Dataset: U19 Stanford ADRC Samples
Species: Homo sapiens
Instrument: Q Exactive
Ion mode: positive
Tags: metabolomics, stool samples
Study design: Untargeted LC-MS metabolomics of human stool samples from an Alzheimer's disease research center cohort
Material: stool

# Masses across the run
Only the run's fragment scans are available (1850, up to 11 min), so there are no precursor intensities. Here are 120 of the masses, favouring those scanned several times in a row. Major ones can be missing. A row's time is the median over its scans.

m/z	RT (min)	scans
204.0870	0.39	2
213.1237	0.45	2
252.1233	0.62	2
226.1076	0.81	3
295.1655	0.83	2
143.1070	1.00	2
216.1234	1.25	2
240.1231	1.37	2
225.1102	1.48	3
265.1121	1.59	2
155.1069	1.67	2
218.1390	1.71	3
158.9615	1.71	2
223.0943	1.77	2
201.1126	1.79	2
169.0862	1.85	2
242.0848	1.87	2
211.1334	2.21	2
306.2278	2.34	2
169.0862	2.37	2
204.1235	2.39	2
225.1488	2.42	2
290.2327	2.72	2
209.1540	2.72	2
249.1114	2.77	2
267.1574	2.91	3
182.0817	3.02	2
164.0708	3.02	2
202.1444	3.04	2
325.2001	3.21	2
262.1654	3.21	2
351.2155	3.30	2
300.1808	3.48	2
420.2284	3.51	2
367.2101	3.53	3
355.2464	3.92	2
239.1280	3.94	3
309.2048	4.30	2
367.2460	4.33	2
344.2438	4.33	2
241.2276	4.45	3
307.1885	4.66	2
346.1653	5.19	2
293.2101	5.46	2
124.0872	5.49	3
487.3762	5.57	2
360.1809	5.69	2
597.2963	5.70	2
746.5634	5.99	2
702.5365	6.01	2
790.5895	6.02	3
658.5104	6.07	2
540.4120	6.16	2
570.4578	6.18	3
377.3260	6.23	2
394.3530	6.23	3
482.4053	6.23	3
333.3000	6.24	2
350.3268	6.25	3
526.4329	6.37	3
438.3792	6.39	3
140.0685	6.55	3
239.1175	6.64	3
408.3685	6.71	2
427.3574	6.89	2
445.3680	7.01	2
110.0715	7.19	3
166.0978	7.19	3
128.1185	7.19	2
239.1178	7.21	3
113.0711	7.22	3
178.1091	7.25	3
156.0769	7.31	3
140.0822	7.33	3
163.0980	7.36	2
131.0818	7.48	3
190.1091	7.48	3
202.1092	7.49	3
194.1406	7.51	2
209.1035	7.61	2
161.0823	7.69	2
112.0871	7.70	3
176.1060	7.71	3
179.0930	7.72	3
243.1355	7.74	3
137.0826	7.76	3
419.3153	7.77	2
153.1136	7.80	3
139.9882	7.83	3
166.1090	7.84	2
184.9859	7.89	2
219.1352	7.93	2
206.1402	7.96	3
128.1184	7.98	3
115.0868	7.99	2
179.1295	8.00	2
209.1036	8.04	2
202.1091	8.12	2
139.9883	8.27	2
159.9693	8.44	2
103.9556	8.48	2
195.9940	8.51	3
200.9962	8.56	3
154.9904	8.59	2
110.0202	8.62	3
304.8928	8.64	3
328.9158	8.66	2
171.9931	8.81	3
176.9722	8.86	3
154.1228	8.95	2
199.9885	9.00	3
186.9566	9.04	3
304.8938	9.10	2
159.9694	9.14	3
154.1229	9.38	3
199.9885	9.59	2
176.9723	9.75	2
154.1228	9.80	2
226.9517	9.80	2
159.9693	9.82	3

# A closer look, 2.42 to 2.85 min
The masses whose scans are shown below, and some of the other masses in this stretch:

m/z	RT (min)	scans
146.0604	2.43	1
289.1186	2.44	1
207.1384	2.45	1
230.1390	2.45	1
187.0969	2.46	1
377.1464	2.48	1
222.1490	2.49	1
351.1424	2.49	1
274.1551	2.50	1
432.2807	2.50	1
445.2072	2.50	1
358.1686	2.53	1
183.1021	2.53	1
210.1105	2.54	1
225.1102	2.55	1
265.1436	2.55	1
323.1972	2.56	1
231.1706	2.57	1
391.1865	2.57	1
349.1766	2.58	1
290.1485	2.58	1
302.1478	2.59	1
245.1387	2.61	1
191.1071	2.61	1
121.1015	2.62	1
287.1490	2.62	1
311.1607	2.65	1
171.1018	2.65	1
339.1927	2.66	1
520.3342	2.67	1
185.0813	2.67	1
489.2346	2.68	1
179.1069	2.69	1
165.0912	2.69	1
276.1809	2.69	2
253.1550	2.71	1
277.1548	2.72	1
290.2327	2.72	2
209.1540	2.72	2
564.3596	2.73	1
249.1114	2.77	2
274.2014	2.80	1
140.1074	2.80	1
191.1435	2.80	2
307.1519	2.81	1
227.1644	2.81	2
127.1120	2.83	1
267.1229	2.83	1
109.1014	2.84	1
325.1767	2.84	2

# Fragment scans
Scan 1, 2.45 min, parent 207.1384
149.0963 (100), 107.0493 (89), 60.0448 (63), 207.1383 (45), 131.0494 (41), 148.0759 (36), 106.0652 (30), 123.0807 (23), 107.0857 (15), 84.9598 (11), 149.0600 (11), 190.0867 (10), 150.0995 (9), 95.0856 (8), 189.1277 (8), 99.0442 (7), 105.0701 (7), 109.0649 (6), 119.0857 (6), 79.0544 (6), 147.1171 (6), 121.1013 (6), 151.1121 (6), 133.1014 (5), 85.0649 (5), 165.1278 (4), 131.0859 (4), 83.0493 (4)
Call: Ion formula C13H19O2+; adduct and structure open.
Assigned peaks: 79.0544 C6H7+; 83.0493 C5H7O+; 85.0649 C5H9O+; 95.0856 C7H11+; 99.0442 C5H7O2+; 105.0701 C8H9+; 107.0493 C7H7O+; 107.0857 C8H11+; 109.0649 C7H9O+ (loss of C6H10O); 119.0857 C9H11+ (loss of C4H8O2); 121.1013 C9H13+ (loss of C4H6O2); 123.0807 C8H11O+ (loss of C5H8O); 131.0859 C10H11+ (loss of C3H8O2); 133.1014 C10H13+ (loss of C3H6O2); 147.1171 C11H15+ (loss of C2H4O2); 149.0600 C9H9O2+ (loss of C4H10); 149.0963 C10H13O+ (loss of C3H6O); 151.1121 C10H15O+ (loss of C3H4O); 165.1278 C11H17O+ (loss of C2H2O); 189.1277 C13H17O+ (loss of H2O); 207.1383 C13H19O2+ precursor

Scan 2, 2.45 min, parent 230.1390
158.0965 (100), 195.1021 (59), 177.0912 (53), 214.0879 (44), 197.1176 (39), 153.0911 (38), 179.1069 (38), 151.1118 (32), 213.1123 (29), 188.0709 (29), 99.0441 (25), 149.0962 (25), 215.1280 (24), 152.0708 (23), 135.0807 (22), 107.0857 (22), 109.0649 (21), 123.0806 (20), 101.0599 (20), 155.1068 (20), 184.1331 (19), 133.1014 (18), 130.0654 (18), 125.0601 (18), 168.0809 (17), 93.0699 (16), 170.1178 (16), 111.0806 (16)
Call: Ion formula C11H20NO4+; adduct and structure open.
Assigned peaks: 93.0699 C7H9+; 99.0441 C5H7O2+; 101.0599 C5H9O2+; 107.0857 C8H11+; 109.0649 C7H9O+; 111.0806 C7H11O+; 123.0806 C8H11O+; 125.0601 C7H9O2+; 133.1014 C10H13+; 135.0807 C9H11O+; 149.0962 C10H13O+; 151.1118 C10H15O+ (loss of CH5NO3); 152.0708 C8H10NO2+; 153.0911 C9H13O2+ (loss of C2H7NO2); 155.1068 C9H15O2+ (loss of C2H5NO2); 158.0965 C11H12N+; 170.1178 C9H16NO2+ (loss of C2H4O2); 177.0912 C11H13O2+ (loss of 2 H2O + NH3); 184.1331 C10H18NO2+ (loss of CH2O2); 195.1021 C11H15O3+ (loss of H2O + NH3); 213.1123 C11H17O4+ (loss of NH3)

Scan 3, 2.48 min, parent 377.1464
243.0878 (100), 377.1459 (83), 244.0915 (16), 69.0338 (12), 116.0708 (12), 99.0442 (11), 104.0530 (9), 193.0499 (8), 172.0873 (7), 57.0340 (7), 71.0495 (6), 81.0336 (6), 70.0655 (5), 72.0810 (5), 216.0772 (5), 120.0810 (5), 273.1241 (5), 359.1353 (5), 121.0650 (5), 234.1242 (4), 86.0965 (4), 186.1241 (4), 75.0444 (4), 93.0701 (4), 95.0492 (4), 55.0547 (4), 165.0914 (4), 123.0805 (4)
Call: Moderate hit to Riboflavin, c12cc(C)c(C)cc1n(CC(O)C(O)C(O)CO)c1nc(=O)nc(O)c-1n2; C17H20N4O6 as [M+H]+. The formula is firmer than the structure. Compound class: Organoheterocyclic compounds > Pteridines and derivatives.
Assigned peaks: 57.0340 C3H5O+; 69.0338 C4H5O+; 71.0495 C4H7O+; 75.0444 C3H7O2+; 81.0336 C5H5O+; 99.0442 C5H7O2+; 172.0873 C10H10N3+; 216.0772 C11H10N3O2+; 243.0878 C12H11N4O2+; 359.1353 C17H19N4O5+ (loss of H2O); 377.1459 C17H21N4O6+ precursor

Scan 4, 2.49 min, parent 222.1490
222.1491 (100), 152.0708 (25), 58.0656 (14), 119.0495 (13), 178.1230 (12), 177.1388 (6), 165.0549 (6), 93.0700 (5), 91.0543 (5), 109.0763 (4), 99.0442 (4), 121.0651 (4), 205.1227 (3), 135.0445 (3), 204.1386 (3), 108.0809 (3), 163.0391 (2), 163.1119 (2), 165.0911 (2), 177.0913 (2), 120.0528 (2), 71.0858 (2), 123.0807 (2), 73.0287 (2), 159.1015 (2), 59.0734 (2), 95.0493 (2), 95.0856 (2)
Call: Ion formula C13H20NO2+; adduct and structure open.
Assigned peaks: 71.0858 C5H11+; 73.0287 C3H5O2+; 91.0543 C7H7+; 93.0700 C7H9+; 95.0493 C6H7O+; 95.0856 C7H11+; 99.0442 C5H7O2+; 119.0495 C8H7O+; 121.0651 C8H9O+; 123.0807 C8H11O+ (loss of C5H9NO); 135.0445 C8H7O2+ (loss of C5H13N); 152.0708 C8H10NO2+ (loss of C5H10); 163.1119 C11H15O+ (loss of C2H5NO); 165.0911 C10H13O2+ (loss of C3H7N); 177.0913 C11H13O2+ (loss of C2H7N); 178.1230 C11H16NO+ (loss of C2H4O); 204.1386 C13H18NO+ (loss of H2O); 205.1227 C13H17O2+ (loss of NH3); 222.1491 C13H20NO2+ precursor

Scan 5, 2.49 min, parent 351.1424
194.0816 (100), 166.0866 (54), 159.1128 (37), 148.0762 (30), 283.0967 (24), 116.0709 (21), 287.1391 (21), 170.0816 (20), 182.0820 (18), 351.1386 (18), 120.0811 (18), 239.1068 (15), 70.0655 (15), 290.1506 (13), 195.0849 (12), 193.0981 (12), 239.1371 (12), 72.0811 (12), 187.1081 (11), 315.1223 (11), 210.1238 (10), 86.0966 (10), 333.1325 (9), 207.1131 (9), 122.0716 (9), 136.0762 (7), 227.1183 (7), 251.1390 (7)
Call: Losses from the precursor: 2 H2O to 315.1223, C2H8NO4P to 210.1238. Fragments with one fitting formula: 170.0816 C8H12NO3+, 159.1128 C7H15N2O2+, 136.0762 C8H10NO+, 122.0716 C6H8N3+, 120.0811 C8H10N+, 116.0709 C5H10NO2+, 86.0966 C5H12N+, 72.0811 C4H10N+, 70.0655 C4H8N+. Often a marker: 120.0811 (phenylalanine immonium); isomers are possible. Tentative formulas, best first: C14H19N6O5+ 0.09. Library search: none.

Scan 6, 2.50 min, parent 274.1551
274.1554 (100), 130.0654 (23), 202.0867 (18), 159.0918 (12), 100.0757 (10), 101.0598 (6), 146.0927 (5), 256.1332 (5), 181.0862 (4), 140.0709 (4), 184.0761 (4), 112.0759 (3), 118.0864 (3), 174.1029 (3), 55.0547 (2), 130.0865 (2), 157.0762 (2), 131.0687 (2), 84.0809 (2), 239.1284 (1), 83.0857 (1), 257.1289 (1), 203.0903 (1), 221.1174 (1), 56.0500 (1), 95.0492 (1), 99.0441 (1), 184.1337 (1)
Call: Tentative composition C15H20N3O2+.
Assigned peaks: 55.0547 C4H7+; 56.0500 C3H6N+; 83.0857 C6H11+; 84.0809 C5H10N+; 95.0492 C6H7O+; 99.0441 C5H7O2+; 100.0757 C5H10NO+; 101.0598 C5H9O2+; 112.0759 C6H10NO+; 118.0864 C5H12NO2+; 130.0654 C9H8N+; 130.0865 C6H12NO2+; 140.0709 C7H10NO2+; 146.0927 C5H12N3O2+; 157.0762 C10H9N2+; 159.0918 C10H11N2+; 174.1029 C10H12N3+; 184.0761 C12H10NO+ (loss of C3H10N2O); 202.0867 C12H12NO2+ (loss of C3H8N2); 257.1289 C15H17N2O2+ (loss of NH3); 274.1554 C15H20N3O2+ precursor

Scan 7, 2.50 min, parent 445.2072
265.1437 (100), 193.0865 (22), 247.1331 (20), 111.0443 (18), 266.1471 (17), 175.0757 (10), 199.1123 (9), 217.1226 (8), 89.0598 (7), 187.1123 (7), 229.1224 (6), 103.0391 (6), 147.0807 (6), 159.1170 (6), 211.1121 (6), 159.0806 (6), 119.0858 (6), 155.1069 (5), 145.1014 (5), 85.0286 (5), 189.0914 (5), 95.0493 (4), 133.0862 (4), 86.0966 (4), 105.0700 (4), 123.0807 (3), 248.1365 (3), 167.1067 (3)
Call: [M+H]+ of C21H32O10; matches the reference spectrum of CC(C=CC1(O)C2(C)COC1(C)CC(OC1OC(CO)C(O)C(O)C1O)C2)=CC(=O)O. A positional isomer or stereoisomer could give the same spectrum. Belongs to Prenol lipids.
Assigned peaks: 85.0286 C4H5O2+; 95.0493 C6H7O+; 105.0700 C8H9+; 111.0443 C6H7O2+; 119.0858 C9H11+; 123.0807 C8H11O+; 145.1014 C11H13+; 147.0807 C10H11O+; 159.0806 C11H11O+; 159.1170 C12H15+; 175.0757 C11H11O2+; 187.1123 C13H15O+; 189.0914 C12H13O2+; 193.0865 C11H13O3+; 199.1123 C14H15O+; 211.1121 C15H15O+; 217.1226 C14H17O2+; 229.1224 C15H17O2+; 247.1331 C15H19O3+; 265.1437 C15H21O4+

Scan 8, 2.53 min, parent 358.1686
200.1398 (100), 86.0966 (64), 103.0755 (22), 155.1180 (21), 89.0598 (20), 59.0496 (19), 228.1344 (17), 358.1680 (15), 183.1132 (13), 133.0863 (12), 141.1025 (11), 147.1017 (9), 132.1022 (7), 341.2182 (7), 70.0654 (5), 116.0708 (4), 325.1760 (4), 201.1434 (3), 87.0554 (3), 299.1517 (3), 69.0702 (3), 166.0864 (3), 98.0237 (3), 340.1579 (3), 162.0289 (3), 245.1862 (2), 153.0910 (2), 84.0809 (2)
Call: Fragments with one fitting formula: 155.1180 C8H15N2O+, 147.1017 C7H15O3+, 141.1025 C7H13N2O+, 133.0863 C6H13O3+, 132.1022 C6H14NO2+, 103.0755 C5H11O2+, 89.0598 C4H9O2+, 86.0966 C5H12N+, 70.0654 C4H8N+, 59.0496 C3H7O+. Often a marker: 89.0598 (polyethylene glycol unit), 86.0966 (leucine or isoleucine immonium); isomers are possible. No confident formula. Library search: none.

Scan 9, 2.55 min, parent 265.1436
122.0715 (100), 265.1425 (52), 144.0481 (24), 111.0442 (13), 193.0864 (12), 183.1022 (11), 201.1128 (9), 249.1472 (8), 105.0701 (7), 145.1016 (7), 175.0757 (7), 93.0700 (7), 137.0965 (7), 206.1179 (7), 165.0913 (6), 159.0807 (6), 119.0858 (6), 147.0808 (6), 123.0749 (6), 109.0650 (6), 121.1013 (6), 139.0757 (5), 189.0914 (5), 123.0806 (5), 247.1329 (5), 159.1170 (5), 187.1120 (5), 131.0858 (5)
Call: C15H21O4+; most likely C15H20O4 as [M+H]+. No structure assigned.

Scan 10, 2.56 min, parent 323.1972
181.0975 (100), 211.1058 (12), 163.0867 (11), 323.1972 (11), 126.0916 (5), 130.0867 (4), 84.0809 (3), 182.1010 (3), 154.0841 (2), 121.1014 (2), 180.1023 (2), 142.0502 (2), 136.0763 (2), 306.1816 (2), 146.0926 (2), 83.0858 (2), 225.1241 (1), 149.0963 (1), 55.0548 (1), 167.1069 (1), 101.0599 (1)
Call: Tentative formulas, best first: C17H27N2O4+ 0.30. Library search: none.

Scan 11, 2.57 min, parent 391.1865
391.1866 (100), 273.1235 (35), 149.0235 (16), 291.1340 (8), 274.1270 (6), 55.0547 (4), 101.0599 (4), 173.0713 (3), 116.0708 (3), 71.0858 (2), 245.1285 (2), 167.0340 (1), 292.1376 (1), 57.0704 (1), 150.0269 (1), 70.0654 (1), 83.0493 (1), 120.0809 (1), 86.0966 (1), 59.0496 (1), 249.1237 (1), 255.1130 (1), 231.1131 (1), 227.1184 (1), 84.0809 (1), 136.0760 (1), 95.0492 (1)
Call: Tentative formulas, best first: C20H27N2O6+ 0.65. If C20H27N2O6+: peaks explained: 291.1340 C15H19N2O4+, 273.1235 C15H17N2O3+, 245.1285 C14H17N2O2+, 173.0713 C10H9N2O+, 167.0340 C8H7O4+, 149.0235 C8H5O3+, 116.0708 C5H10NO2+, 101.0599 C5H9O2+, 71.0858 C5H11+, 55.0547 C4H7+. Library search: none.

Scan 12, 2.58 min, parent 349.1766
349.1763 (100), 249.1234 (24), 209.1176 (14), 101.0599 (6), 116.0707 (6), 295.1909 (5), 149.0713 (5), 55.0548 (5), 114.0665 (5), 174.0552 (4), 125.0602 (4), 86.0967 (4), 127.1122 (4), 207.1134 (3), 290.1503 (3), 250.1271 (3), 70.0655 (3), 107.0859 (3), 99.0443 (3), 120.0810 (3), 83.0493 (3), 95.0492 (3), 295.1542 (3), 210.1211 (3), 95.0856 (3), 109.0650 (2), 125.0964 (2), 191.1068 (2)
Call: C18H25N2O5+; most likely C18H24N2O5 as [M+H]+. No structure assigned. A better scan would help confirm this.
Assigned peaks: 55.0548 C4H7+; 70.0655 C4H8N+; 83.0493 C5H7O+; 86.0967 C5H12N+; 95.0492 C6H7O+; 95.0856 C7H11+; 99.0443 C5H7O2+; 101.0599 C5H9O2+; 107.0859 C8H11+; 109.0650 C7H9O+; 116.0707 C5H10NO2+; 120.0810 C8H10N+; 125.0602 C7H9O2+; 125.0964 C8H13O+; 127.1122 C8H15O+; 149.0713 C8H9N2O+; 174.0552 C10H8NO2+; 191.1068 C12H15O2+; 207.1134 C11H15N2O2+; 209.1176 C12H17O3+; 249.1234 C13H17N2O3+; 295.1542 C16H23O5+ (loss of C2H2N2); 349.1763 C18H25N2O5+ precursor

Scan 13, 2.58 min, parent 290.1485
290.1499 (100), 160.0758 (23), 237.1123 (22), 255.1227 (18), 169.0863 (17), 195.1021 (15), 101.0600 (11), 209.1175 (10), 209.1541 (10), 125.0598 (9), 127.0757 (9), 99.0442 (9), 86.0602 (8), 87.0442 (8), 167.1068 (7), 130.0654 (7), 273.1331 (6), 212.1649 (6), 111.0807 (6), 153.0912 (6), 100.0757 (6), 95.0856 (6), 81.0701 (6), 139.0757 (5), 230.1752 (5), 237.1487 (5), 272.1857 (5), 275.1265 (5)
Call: Fragments with one fitting formula: 130.0654 C9H8N+, 127.0757 C7H11O2+, 125.0598 C7H9O2+, 111.0807 C7H11O+, 101.0600 C5H9O2+, 100.0757 C5H10NO+, 99.0442 C5H7O2+, 95.0856 C7H11+, 87.0442 C4H7O2+, 86.0602 C4H8NO+, 81.0701 C6H9+. Often a marker: 130.0654 (indole methylene); isomers are possible. No confident formula. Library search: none.

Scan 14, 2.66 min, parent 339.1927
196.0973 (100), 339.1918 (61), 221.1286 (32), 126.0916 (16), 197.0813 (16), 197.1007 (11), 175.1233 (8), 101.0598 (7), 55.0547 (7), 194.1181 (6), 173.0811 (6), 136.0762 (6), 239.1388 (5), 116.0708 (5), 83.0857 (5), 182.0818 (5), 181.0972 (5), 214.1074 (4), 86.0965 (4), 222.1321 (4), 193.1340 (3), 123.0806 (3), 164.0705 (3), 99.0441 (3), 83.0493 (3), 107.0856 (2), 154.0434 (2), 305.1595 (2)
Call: Tentative composition C17H27N2O5+. A better scan would help confirm this.
Assigned peaks: 55.0547 C4H7+; 83.0857 C6H11+; 101.0598 C5H9O2+; 116.0708 C5H10NO2+; 126.0916 C7H12NO+; 136.0762 C8H10NO+; 173.0811 C8H13O4+; 175.1233 C11H15N2+; 181.0972 C9H13N2O2+; 182.0818 C9H12NO3+; 194.1181 C11H16NO2+; 196.0973 C10H14NO3+; 197.0813 C10H13O4+; 214.1074 C10H16NO4+; 221.1286 C12H17N2O2+; 239.1388 C12H19N2O3+; 339.1918 C17H27N2O5+ precursor

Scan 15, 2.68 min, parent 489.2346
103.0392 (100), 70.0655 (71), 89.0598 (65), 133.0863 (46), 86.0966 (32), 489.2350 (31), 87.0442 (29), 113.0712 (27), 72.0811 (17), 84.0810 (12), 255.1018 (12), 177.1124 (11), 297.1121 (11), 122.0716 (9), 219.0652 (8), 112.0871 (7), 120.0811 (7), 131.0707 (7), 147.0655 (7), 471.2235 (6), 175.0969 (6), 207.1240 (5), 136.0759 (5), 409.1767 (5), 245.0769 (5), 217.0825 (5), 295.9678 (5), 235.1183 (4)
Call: C24H33N4O7+; most likely C24H32N4O7 as [M+H]+. No structure assigned. A better scan would help confirm this.
Assigned peaks: 70.0655 C4H8N+; 72.0811 C4H10N+; 84.0810 C5H10N+; 86.0966 C5H12N+; 87.0442 C4H7O2+; 103.0392 C4H7O3+; 112.0871 C5H10N3+; 113.0712 C5H9N2O+; 120.0811 C8H10N+; 122.0716 C6H8N3+; 131.0707 C6H11O3+; 136.0759 C8H10NO+; 147.0655 C6H11O4+; 175.0969 C8H15O4+; 217.0825 C8H13N2O5+; 219.0652 C12H11O4+; 235.1183 C10H19O6+; 245.0769 C9H13N2O6+; 255.1018 C16H15O3+; 297.1121 C18H17O4+; 409.1767 C23H25N2O5+; 471.2235 C24H31N4O6+ (loss of H2O); 489.2350 C24H33N4O7+ precursor

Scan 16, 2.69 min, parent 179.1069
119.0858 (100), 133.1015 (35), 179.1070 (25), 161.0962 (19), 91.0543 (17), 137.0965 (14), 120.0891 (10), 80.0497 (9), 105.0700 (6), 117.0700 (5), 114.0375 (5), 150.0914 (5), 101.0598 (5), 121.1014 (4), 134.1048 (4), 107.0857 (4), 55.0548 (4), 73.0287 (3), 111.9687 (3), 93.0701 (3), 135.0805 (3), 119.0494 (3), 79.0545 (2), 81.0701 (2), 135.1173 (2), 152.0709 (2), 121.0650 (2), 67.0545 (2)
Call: C11H15O2+; most likely C11H14O2 as [M+H]+. No structure assigned.
Assigned peaks: 91.0543 C7H7+ (loss of C4H8O2); 101.0598 C5H9O2+ (loss of C6H6); 105.0700 C8H9+ (loss of C3H6O2); 107.0857 C8H11+ (loss of C3H4O2); 117.0700 C9H9+ (loss of C2H6O2); 119.0858 C9H11+ (loss of C2H4O2); 121.1014 C9H13+ (loss of C2H2O2); 133.1015 C10H13+ (loss of CH2O2); 137.0965 C9H13O+ (loss of C2H2O); 161.0962 C11H13O+ (loss of H2O); 179.1070 C11H15O2+ precursor

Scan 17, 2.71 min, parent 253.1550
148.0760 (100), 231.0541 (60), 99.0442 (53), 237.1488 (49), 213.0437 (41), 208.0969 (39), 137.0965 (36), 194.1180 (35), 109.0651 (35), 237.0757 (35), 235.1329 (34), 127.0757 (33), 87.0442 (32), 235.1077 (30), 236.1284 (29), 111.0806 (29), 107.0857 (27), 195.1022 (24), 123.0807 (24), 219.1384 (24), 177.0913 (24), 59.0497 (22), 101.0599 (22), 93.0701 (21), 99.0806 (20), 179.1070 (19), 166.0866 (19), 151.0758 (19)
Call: C13H21N2O3+; most likely C13H17NO3 as [M+NH4]+. No structure assigned.
Assigned peaks: 59.0497 C3H7O+; 87.0442 C4H7O2+; 93.0701 C7H9+; 99.0442 C5H7O2+; 99.0806 C6H11O+; 101.0599 C5H9O2+; 107.0857 C8H11+; 109.0651 C7H9O+; 111.0806 C7H11O+; 123.0807 C8H11O+; 127.0757 C7H11O2+; 137.0965 C9H13O+; 148.0760 C9H10NO+; 151.0758 C9H11O2+; 166.0866 C9H12NO2+ (loss of C4H9NO); 177.0913 C11H13O2+ (loss of C2H8N2O); 179.1070 C11H15O2+ (loss of C2H6N2O); 194.1180 C11H16NO2+ (loss of C2H5NO); 195.1022 C11H15O3+ (loss of C2H6N2); 208.0969 C11H14NO3+ (loss of C2H7N); 236.1284 C13H18NO3+ (loss of NH3)

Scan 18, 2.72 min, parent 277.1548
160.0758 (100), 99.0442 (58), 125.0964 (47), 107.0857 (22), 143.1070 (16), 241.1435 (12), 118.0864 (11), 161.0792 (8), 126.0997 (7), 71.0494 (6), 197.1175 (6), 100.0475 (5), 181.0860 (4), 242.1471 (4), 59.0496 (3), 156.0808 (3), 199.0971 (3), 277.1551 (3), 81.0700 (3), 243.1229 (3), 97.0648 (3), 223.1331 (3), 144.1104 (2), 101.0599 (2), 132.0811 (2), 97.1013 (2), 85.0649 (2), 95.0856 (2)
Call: Tentative composition C15H21N2O3+.
Assigned peaks: 71.0494 C4H7O+; 99.0442 C5H7O2+; 107.0857 C8H11+; 118.0864 C5H12NO2+; 125.0964 C8H13O+; 143.1070 C8H15O2+; 160.0758 C10H10NO+; 197.1175 C11H17O3+ (loss of C4H4N2); 277.1551 C15H21N2O3+ precursor

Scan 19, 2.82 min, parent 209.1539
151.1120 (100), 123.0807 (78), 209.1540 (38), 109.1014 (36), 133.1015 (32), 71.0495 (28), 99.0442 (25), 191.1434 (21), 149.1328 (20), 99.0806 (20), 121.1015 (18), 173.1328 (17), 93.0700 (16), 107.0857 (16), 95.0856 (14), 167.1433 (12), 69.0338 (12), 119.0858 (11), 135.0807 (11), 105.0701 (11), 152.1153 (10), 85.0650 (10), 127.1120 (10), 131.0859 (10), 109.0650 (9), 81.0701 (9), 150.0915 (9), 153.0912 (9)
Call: Ion formula C13H21O2+; adduct and structure open.
Assigned peaks: 69.0338 C4H5O+; 71.0495 C4H7O+; 81.0701 C6H9+; 85.0650 C5H9O+; 93.0700 C7H9+; 95.0856 C7H11+; 99.0442 C5H7O2+; 99.0806 C6H11O+; 105.0701 C8H9+; 107.0857 C8H11+; 109.0650 C7H9O+; 109.1014 C8H13+; 119.0858 C9H11+ (loss of C4H10O2); 121.1015 C9H13+ (loss of C4H8O2); 123.0807 C8H11O+ (loss of C5H10O); 127.1120 C8H15O+ (loss of C5H6O); 131.0859 C10H11+; 133.1015 C10H13+ (loss of C3H8O2); 135.0807 C9H11O+ (loss of C4H10O); 149.1328 C11H17+ (loss of C2H4O2); 151.1120 C10H15O+ (loss of C3H6O); 153.0912 C9H13O2+ (loss of C4H8); 167.1433 C11H19O+ (loss of C2H2O); 173.1328 C13H17+ (loss of 2 H2O); 191.1434 C13H19O+ (loss of H2O); 209.1540 C13H21O2+ precursor

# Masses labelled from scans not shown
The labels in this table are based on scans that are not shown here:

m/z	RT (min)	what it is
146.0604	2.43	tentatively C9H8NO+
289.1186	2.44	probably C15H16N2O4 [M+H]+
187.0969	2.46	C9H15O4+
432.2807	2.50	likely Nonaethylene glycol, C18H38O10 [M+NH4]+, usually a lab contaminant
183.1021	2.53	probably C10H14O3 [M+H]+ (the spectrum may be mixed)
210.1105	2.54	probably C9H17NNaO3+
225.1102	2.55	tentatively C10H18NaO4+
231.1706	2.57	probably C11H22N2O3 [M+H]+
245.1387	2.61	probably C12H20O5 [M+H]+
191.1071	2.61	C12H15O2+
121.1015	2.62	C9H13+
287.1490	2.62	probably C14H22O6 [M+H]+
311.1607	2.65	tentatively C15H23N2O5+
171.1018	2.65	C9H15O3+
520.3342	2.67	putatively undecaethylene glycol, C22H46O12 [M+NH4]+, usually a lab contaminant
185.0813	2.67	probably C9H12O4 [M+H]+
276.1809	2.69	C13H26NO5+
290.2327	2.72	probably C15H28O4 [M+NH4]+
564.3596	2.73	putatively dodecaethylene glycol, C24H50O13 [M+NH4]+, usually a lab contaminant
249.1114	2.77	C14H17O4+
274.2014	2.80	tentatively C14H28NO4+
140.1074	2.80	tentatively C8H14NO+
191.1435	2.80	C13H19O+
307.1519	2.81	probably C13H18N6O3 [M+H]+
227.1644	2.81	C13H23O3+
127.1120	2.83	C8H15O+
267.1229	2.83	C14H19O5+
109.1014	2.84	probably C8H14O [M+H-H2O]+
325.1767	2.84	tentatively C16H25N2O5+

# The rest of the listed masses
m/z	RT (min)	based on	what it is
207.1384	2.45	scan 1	C13H19O2+
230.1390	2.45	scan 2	C11H20NO4+
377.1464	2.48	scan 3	tentatively Riboflavin or an isomer, C17H20N4O6 [M+H]+
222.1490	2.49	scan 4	C13H20NO2+
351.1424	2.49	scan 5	no label
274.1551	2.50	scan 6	tentatively C15H20N3O2+
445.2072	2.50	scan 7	putatively CC(C=CC1(O)C2(C)COC1(C)CC(OC1OC(CO)C(O)C(O)C1O)C2)=CC(=O)O or an isomer, C21H32O10 [M+H]+
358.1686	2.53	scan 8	no label
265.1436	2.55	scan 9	probably C15H20O4 [M+H]+
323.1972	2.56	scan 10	no label
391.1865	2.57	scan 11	no label
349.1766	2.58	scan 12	probably C18H24N2O5 [M+H]+
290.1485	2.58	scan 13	no label
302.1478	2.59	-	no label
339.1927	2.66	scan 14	tentatively C17H27N2O5+
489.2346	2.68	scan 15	probably C24H32N4O7 [M+H]+
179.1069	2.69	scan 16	probably C11H14O2 [M+H]+
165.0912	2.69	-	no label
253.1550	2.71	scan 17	probably C13H17NO3 [M+NH4]+
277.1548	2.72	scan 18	tentatively C15H21N2O3+
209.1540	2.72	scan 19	C13H21O2+